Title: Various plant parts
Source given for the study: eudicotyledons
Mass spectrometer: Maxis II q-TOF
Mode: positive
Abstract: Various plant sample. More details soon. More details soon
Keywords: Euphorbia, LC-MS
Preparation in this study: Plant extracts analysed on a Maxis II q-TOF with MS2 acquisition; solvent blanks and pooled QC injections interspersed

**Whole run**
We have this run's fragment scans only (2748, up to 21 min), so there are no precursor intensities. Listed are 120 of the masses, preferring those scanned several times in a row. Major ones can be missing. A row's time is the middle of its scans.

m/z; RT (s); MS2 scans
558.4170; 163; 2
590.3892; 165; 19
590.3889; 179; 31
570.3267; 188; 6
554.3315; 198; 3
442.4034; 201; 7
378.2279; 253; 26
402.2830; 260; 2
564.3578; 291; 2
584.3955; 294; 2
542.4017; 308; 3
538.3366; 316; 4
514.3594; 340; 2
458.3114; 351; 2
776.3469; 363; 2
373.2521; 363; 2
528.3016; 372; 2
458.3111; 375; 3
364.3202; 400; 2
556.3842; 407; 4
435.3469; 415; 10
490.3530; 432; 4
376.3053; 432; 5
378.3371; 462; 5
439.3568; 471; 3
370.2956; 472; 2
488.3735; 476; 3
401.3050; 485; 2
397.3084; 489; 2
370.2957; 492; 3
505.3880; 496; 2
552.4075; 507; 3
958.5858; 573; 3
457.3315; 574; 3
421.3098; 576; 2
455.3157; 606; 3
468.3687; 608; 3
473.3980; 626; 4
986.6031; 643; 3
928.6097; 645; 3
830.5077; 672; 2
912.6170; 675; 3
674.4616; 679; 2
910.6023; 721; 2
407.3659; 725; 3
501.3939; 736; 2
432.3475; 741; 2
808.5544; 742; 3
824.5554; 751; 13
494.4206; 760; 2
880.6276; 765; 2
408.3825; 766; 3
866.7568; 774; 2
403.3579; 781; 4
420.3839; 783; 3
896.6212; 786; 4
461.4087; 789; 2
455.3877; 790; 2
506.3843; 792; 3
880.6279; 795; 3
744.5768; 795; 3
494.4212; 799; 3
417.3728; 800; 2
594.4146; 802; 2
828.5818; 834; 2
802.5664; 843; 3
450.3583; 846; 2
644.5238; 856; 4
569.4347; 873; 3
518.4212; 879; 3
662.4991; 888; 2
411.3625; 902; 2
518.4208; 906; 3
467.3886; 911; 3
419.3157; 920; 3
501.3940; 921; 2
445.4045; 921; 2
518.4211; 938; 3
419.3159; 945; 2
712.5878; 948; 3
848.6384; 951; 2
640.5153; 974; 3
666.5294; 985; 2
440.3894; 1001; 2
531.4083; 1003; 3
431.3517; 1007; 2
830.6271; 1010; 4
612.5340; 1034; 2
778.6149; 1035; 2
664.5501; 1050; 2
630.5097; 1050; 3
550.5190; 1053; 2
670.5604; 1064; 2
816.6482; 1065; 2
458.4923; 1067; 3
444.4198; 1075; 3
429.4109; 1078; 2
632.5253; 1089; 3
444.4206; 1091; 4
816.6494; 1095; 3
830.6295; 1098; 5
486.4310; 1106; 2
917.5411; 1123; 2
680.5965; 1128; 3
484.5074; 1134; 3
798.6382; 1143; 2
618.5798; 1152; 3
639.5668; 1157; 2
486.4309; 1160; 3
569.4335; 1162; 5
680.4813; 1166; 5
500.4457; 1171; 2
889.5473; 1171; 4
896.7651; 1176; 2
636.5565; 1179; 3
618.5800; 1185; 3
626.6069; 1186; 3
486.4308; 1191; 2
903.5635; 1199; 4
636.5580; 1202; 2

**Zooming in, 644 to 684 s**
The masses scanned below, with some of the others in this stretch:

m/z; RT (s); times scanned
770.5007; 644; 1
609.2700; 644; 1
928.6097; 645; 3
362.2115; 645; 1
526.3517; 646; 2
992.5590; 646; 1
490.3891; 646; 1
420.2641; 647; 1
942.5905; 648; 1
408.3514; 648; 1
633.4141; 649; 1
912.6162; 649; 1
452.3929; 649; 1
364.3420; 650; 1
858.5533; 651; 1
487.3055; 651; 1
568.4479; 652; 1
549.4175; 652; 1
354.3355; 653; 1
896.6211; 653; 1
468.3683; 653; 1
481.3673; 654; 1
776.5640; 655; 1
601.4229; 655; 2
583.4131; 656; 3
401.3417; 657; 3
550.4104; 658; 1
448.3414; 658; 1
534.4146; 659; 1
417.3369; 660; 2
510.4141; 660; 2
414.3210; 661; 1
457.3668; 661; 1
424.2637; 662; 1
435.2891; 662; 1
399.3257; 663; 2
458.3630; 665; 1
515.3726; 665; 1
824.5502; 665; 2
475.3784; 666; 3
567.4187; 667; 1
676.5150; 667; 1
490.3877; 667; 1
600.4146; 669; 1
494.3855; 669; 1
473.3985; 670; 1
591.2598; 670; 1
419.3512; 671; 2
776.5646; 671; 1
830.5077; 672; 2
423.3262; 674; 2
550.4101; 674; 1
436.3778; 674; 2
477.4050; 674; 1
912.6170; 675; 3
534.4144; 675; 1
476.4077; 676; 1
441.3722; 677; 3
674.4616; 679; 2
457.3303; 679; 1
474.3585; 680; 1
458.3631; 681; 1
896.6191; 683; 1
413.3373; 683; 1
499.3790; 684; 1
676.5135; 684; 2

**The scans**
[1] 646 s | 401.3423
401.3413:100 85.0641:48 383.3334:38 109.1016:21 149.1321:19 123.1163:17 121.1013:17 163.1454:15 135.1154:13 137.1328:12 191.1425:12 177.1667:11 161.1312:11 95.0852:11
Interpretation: Best ion formula, uncertain: C27H45O2+.
Ranked candidates for C27H44O2 [M+H]+:
17% alfacalcidol, C=C1C(=CC=C2CCCC3(C)C2CCC3C(C)CCCC(C)C)CC(O)CC1O
4% 20S-hydroxycholecalciferol, C=C1CCC(O)CC1=CC=C1CCCC2(C)C1CCC2C(C)(O)CCCC(C)C
79% not listed
Peaks:
401.3413 C27H45O2+ precursor
191.1425 C13H19O+
137.1328 C10H17+
109.1016 C8H13+
95.0852 C7H11+
85.0641 C5H9O+

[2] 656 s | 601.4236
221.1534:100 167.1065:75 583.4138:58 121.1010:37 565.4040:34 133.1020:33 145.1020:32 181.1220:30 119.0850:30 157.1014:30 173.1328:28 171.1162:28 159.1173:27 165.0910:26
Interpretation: Composition C40H57O4+; not identified further. Likely class: Prenol lipids.
Peaks:
583.4138 C40H55O3+ loss of H2O
565.4040 C40H53O2+ loss of 2 H2O
221.1534 C14H21O2+
181.1220 C11H17O2+
173.1328 C13H17+
171.1162 C13H15+
167.1065 C10H15O2+
165.0910 C10H13O2+
157.1014 C12H13+
145.1020 C11H13+
119.0850 C9H11+

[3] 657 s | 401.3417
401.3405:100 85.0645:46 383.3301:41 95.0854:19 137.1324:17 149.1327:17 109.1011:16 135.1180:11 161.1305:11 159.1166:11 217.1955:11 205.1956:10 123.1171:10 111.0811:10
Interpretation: C27H45O2+; most likely C27H44O2 as [M+H]+. No structure assigned.
Peaks:
401.3405 C27H45O2+ precursor
383.3301 C27H43O+ loss of H2O
217.1955 C16H25+
205.1956 C15H25+
137.1324 C10H17+
111.0811 C7H11O+
109.1011 C8H13+
95.0854 C7H11+
85.0645 C5H9O+

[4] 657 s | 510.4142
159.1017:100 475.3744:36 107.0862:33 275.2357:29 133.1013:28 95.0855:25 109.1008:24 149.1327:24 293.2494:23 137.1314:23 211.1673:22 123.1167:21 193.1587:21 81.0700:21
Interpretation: C30H56NO5+; most likely C30H52O5 as [M+NH4]+. No structure assigned.
Peaks:
275.2357 C19H31O+
193.1587 C13H21O+
159.1017 C8H15O3+
109.1008 C8H13+
107.0862 C8H11+
95.0855 C7H11+
81.0700 C6H9+

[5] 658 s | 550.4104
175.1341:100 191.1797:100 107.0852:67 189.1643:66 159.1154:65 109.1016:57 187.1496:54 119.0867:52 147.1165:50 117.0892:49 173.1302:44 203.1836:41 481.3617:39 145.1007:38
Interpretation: C32H56NO6+; most likely C32H52O6 as [M+NH4]+. No structure assigned.

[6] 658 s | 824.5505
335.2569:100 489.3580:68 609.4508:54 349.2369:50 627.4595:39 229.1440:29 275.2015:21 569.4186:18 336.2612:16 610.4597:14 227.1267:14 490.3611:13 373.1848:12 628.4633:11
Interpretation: Best ion formula, uncertain: C45H78NO12+.
Peaks:
627.4595 C39H63O6+
610.4597 C39H62O5+•
569.4186 C36H57O5+
489.3580 C30H49O5+
373.1848 C18H29O8+
349.2369 C21H33O4+
335.2569 C21H35O3+
275.2015 C18H27O2+
229.1440 C12H21O4+
227.1267 C12H19O4+

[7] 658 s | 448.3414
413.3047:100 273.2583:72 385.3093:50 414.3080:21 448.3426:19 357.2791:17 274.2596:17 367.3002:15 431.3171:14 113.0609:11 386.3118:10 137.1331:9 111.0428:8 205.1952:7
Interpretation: C27H46NO4+; most likely C27H42O4 as [M+NH4]+. No structure assigned.
Peaks:
448.3426 C27H46NO4+ precursor
431.3171 C27H43O4+ loss of NH3
413.3047 C27H41O3+ loss of H2O + NH3
385.3093 C26H41O2+ loss of CH5NO2
367.3002 C26H39O+
357.2791 C24H37O2+ loss of C3H9NO2
273.2583 C20H33+
205.1952 C15H25+
137.1331 C10H17+

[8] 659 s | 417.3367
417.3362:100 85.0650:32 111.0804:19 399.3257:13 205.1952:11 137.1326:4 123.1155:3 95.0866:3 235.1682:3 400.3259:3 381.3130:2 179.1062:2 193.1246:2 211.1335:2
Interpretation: Composition C27H45O3+; not identified further.
Peaks:
417.3362 C27H45O3+ precursor
399.3257 C27H43O2+ loss of H2O
235.1682 C15H23O2+
211.1335 C12H19O3+
205.1952 C15H25+
179.1062 C11H15O2+
137.1326 C10H17+
111.0804 C7H11O+
85.0650 C5H9O+

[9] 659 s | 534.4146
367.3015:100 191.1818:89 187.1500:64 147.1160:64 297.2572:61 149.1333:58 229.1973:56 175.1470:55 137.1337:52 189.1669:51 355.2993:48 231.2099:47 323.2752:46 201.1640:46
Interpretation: Best ion formula, uncertain: C32H56NO5+.

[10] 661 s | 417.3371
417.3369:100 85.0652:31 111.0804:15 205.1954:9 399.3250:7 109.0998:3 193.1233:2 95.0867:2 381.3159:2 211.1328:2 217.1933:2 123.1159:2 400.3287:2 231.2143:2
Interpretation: Composition C27H45O3+; not identified further.
Peaks:
417.3369 C27H45O3+ precursor
399.3250 C27H43O2+ loss of H2O
381.3159 C27H41O+ loss of 2 H2O
211.1328 C12H19O3+
205.1954 C15H25+
111.0804 C7H11O+
85.0652 C5H9O+

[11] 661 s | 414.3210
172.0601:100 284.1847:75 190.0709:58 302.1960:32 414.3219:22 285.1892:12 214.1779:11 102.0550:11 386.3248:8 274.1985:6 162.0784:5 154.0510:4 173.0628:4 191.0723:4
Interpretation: C23H44NO5+; most likely C23H43NO5 as [M+H]+. No structure assigned.
Peaks:
414.3219 C23H44NO5+ precursor
386.3248 C22H44NO4+ loss of CO
302.1960 C15H28NO5+
284.1847 C15H26NO4+
190.0709 C7H12NO5+
172.0601 C7H10NO4+
102.0550 C4H8NO2+

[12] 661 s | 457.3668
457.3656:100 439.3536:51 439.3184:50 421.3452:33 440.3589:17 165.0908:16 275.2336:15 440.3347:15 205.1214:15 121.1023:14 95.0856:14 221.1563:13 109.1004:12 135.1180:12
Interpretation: Best ion formula, uncertain: C30H49O3+.

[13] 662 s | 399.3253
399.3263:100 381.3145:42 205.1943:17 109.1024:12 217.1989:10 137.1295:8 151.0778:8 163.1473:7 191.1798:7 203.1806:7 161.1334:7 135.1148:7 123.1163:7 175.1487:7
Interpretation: Composition C27H43O2+; not identified further.
Peaks:
399.3263 C27H43O2+ precursor
381.3145 C27H41O+ loss of H2O
205.1943 C15H25+
191.1798 C14H23+

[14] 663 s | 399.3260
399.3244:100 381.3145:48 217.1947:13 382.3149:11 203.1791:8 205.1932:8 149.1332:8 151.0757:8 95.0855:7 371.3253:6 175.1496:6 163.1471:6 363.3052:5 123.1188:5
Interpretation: Composition C27H43O2+; not identified further.
Ranked candidates for C27H44O3 [M+H-H2O]+:
24% Calcitriol, C=C1C(=CC=C2CCCC3(C)C2CCC3C(C)CCCC(C)(C)O)CC(O)CC1O
15% Secalciferol, C=C1CCC(O)CC1=CC=C1CCCC2(C)C1CCC2C(C)CCC(O)C(C)(C)O
5% Tacalcitol, C=C1C(=CC=C2CCCC3(C)C2CCC3C(C)CCC(O)C(C)C)CC(O)CC1O
56% not listed
Peaks:
399.3244 C27H43O2+ precursor
381.3145 C27H41O+ loss of H2O
363.3052 C27H39+ loss of 2 H2O
217.1947 C16H25+
151.0757 C9H11O2+
95.0855 C7H11+

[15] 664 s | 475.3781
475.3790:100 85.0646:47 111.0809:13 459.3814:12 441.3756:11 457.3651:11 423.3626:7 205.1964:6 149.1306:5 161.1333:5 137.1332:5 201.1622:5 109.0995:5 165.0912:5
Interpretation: Composition C30H51O4+; not identified further.
Ranked candidates for C30H50O4 [M+H]+:
20% eichlerianic acid, C=C(C)C1CCC2(C)C(CCC3C(C4(C)CCC(C(C)(C)O)O4)CCC32C)C1(C)CCC(=O)O
80% not listed
Peaks:
475.3790 C30H51O4+ precursor
165.0912 C10H13O2+
137.1332 C10H17+
111.0809 C7H11O+
85.0646 C5H9O+

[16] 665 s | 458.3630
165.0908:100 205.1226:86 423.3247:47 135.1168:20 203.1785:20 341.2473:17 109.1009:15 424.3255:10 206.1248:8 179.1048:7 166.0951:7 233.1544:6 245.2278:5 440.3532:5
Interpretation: C29H48NO3+; most likely C29H44O3 as [M+NH4]+. No structure assigned. Likely class: Prenol lipids.
Peaks:
440.3532 C29H46NO2+ loss of H2O
423.3247 C29H43O2+ loss of H2O + NH3
341.2473 C23H33O2+
233.1544 C15H21O2+
205.1226 C13H17O2+
165.0908 C10H13O2+
109.1009 C8H13+

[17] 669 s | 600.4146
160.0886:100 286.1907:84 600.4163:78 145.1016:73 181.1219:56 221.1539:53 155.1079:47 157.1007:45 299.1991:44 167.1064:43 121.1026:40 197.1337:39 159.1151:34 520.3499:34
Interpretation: Fragments with one fitting formula: 157.1007 C12H13+, 145.1016 C11H13+. Formula: undetermined. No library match.

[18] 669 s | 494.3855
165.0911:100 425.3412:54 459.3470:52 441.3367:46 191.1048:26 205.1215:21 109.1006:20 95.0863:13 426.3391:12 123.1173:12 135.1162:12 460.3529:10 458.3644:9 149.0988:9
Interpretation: C29H52NO5+; most likely C29H48O5 as [M+NH4]+. No structure assigned. Likely class: Prenol lipids.
Peaks:
459.3470 C29H47O4+ loss of H2O + NH3
458.3644 C29H48NO3+ loss of 2 H2O
441.3367 C29H45O3+ loss of 2 H2O + NH3
205.1215 C13H17O2+
165.0911 C10H13O2+
109.1006 C8H13+
95.0863 C7H11+

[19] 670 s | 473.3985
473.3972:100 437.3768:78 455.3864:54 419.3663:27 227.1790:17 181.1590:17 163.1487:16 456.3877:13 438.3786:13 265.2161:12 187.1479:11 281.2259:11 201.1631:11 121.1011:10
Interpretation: Composition C31H53O3+; not identified further.
Peaks:
473.3972 C31H53O3+ precursor
455.3864 C31H51O2+ loss of H2O
437.3768 C31H49O+ loss of 2 H2O
419.3663 C31H47+ loss of 3 H2O
265.2161 C17H29O2+
227.1790 C17H23+
201.1631 C15H21+
187.1479 C14H19+
181.1590 C12H21O+

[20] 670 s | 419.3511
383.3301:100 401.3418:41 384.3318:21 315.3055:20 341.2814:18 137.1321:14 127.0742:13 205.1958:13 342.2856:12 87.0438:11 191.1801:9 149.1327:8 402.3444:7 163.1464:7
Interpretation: Composition C27H47O3+; not identified further.
Peaks:
401.3418 C27H45O2+ loss of H2O
383.3301 C27H43O+ loss of 2 H2O
315.3055 C23H39+
205.1958 C15H25+
191.1801 C14H23+
137.1321 C10H17+
87.0438 C4H7O2+

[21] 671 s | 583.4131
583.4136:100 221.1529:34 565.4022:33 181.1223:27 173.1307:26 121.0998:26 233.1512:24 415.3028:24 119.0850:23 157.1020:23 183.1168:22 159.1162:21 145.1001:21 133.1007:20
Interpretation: Composition C40H55O3+; not identified further. Likely class: Prenol lipids.
Ranked candidates:
24% violaxanthin, CC(C=CC=C(C)C=CC12OC1(C)CC(O)CC2(C)C)=CC=CC=C(C)C=CC=C(C)C=CC12OC1(C)CC(O)CC2(C)C as [M+H-H2O]+
11% Adonixanthin, CC(C=CC=C(C)C=CC1=C(C)CC(O)CC1(C)C)=CC=CC=C(C)C=CC=C(C)C=CC1=C(C)C(=O)C(O)CC1(C)C as [M+H]+
8% 9'-cis-neoxanthin, CC(C=C=C1C(C)(C)CC(O)CC1(C)O)=CC=CC(C)=CC=CC=C(C)C=CC=C(C)C=CC12OC1(C)CC(O)CC2(C)C as [M+H-H2O]+
57% not listed
Peaks:
583.4136 C40H55O3+ precursor
565.4022 C40H53O2+ loss of H2O
221.1529 C14H21O2+
183.1168 C14H15+
181.1223 C11H17O2+
157.1020 C12H13+
145.1001 C11H13+
119.0850 C9H11+

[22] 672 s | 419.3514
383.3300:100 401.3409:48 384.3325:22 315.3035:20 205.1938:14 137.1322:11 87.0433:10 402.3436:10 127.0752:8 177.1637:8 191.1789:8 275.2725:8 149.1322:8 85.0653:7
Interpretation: Composition C27H47O3+; not identified further.
Peaks:
401.3409 C27H45O2+ loss of H2O
383.3300 C27H43O+ loss of 2 H2O
315.3035 C23H39+
275.2725 C20H35+
191.1789 C14H23+
177.1637 C13H21+
137.1322 C10H17+
127.0752 C7H11O2+
87.0433 C4H7O2+
85.0653 C5H9O+

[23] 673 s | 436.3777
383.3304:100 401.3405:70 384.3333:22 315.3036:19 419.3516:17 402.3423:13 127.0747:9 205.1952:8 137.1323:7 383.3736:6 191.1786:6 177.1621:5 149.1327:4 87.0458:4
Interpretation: Composition C27H50NO3+; not identified further.
Peaks:
419.3516 C27H47O3+ loss of NH3
401.3405 C27H45O2+ loss of H2O + NH3
383.3304 C27H43O+ loss of 2 H2O + NH3
315.3036 C23H39+
205.1952 C15H25+
191.1786 C14H23+
137.1323 C10H17+
127.0747 C7H11O2+

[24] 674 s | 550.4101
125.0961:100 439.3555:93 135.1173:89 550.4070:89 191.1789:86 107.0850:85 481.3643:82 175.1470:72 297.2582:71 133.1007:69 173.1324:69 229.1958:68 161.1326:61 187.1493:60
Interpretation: Composition C32H56NO6+; not identified further. Likely class: Prenol lipids.
Peaks:
550.4070 C32H56NO6+ precursor
439.3555 C30H47O2+
297.2582 C22H33+
229.1958 C17H25+
191.1789 C14H23+
173.1324 C13H17+
125.0961 C8H13O+
107.0850 C8H11+

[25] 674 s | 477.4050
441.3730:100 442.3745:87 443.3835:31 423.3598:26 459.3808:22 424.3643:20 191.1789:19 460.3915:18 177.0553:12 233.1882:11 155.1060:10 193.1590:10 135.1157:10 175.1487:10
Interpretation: Composition C29H53N2O3+; not identified further. Another ion of the same compound would help confirm this.

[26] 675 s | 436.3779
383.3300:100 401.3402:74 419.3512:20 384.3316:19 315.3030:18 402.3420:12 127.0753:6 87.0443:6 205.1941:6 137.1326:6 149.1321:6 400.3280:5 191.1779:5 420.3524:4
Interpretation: C27H50NO3+; most likely C27H46O3 as [M+NH4]+. No structure assigned.
Peaks:
419.3512 C27H47O3+ loss of NH3
401.3402 C27H45O2+ loss of H2O + NH3
383.3300 C27H43O+ loss of 2 H2O + NH3
205.1941 C15H25+
137.1326 C10H17+
127.0753 C7H11O2+
87.0443 C4H7O2+

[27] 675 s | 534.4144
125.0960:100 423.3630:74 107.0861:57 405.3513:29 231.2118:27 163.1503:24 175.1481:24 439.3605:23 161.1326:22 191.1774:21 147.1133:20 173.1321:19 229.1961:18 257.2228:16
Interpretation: Composition C32H56NO5+; not identified further.
Peaks:
423.3630 C30H47O+
405.3513 C30H45+
173.1321 C13H17+
125.0960 C8H13O+
107.0861 C8H11+

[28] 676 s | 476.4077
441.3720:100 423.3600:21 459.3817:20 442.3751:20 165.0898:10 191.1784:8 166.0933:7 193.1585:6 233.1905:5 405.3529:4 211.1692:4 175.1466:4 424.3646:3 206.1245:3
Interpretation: C30H54NO3+; most likely C30H50O3 as [M+NH4]+. No structure assigned.
Peaks:
459.3817 C30H51O3+ loss of NH3
441.3720 C30H49O2+ loss of H2O + NH3
233.1905 C16H25O+
193.1585 C13H21O+

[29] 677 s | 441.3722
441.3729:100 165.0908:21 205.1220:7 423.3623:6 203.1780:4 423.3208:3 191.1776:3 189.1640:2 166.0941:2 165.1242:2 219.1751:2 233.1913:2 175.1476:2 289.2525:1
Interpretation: Composition C30H49O2+; not identified further. Likely class: Prenol lipids.
Peaks:
441.3729 C30H49O2+ precursor
423.3623 C30H47O+ loss of H2O
289.2525 C20H33O+
219.1751 C15H23O+
205.1220 C13H17O2+
189.1640 C14H21+
165.0908 C10H13O2+

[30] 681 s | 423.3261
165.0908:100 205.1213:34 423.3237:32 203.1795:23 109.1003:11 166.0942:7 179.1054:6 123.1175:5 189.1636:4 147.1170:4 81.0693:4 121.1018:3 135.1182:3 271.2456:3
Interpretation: Best ion formula, uncertain: C29H43O2+. Likely class: Prenol lipids. May be an in-source fragment.
Peaks:
423.3237 C29H43O2+ precursor
205.1213 C13H17O2+
189.1636 C14H21+
165.0908 C10H13O2+
109.1003 C8H13+

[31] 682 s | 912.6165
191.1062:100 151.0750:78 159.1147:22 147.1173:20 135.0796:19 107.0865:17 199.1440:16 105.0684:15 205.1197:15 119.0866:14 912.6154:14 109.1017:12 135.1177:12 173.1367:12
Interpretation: Fragments with one fitting formula: 109.1017 C8H13+. Formula: undetermined. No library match.

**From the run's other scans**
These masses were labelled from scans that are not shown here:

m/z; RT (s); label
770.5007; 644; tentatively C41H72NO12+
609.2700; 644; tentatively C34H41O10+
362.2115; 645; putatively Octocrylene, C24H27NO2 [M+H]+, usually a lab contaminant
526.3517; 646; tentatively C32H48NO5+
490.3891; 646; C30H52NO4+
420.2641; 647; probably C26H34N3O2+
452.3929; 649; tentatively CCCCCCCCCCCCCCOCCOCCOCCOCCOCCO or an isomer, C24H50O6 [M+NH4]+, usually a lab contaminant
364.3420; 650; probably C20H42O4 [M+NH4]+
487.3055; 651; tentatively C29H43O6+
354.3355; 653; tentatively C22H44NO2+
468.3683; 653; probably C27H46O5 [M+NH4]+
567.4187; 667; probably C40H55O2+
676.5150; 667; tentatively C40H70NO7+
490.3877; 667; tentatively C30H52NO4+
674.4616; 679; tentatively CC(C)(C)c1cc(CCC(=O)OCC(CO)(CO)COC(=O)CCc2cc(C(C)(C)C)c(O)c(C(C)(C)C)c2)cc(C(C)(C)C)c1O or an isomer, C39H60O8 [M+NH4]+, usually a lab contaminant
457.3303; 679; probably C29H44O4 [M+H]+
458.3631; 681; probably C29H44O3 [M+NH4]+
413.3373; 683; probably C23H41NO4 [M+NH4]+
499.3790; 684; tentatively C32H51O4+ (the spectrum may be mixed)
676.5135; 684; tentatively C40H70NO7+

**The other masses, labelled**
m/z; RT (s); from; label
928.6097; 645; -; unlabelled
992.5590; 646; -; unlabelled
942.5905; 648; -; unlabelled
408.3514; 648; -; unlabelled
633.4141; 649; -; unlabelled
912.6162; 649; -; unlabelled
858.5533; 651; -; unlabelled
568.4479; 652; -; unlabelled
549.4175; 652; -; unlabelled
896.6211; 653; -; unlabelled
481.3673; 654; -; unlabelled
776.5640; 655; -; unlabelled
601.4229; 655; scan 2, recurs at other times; C40H57O4+ (perhaps background, or a peak's tail)
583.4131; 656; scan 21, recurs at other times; C40H55O3+ (perhaps background, or a peak's tail)
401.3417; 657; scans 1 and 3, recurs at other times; probably C27H44O2 [M+H]+ (perhaps background, or a peak's tail)
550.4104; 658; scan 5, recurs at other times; probably C32H52O6 [M+NH4]+ (perhaps background, or a peak's tail)
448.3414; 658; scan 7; probably C27H42O4 [M+NH4]+
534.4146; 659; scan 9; tentatively C32H56NO5+
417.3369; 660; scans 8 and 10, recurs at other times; C27H45O3+ (perhaps background, or a peak's tail)
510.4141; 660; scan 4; probably C30H52O5 [M+NH4]+
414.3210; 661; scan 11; probably C23H43NO5 [M+H]+
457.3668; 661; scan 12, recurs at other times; tentatively C30H49O3+ (perhaps background, or a peak's tail)
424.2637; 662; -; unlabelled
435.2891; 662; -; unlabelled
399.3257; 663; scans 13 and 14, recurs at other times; C27H43O2+ (perhaps background, or a peak's tail)
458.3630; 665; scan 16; probably C29H44O3 [M+NH4]+
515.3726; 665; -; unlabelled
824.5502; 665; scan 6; tentatively C45H78NO12+
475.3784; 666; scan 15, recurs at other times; C30H51O4+ (perhaps background, or a peak's tail)
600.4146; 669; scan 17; unlabelled
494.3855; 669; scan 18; probably C29H48O5 [M+NH4]+
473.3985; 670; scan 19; C31H53O3+
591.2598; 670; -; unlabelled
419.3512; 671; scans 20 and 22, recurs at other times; C27H47O3+ (perhaps background, or a peak's tail)
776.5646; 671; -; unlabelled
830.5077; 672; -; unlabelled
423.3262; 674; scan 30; tentatively C29H43O2+
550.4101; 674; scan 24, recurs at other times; C32H56NO6+ (perhaps background, or a peak's tail)
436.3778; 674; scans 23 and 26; probably C27H46O3 [M+NH4]+
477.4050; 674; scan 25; probably C29H53N2O3+
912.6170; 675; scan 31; unlabelled
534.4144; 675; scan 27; C32H56NO5+
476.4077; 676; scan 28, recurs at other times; probably C30H50O3 [M+NH4]+ (perhaps background, or a peak's tail)
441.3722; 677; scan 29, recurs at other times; C30H49O2+ (perhaps background, or a peak's tail)
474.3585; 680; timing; probably [M+NH4]+ of the molecule that gives 457.3303 (C29H44O4)
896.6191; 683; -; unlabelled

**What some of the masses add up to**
- At 679 s, 2 masses probably come from one molecule, C29H44O4: 457.3303 [M+H]+ and 474.3585 [M+NH4]+.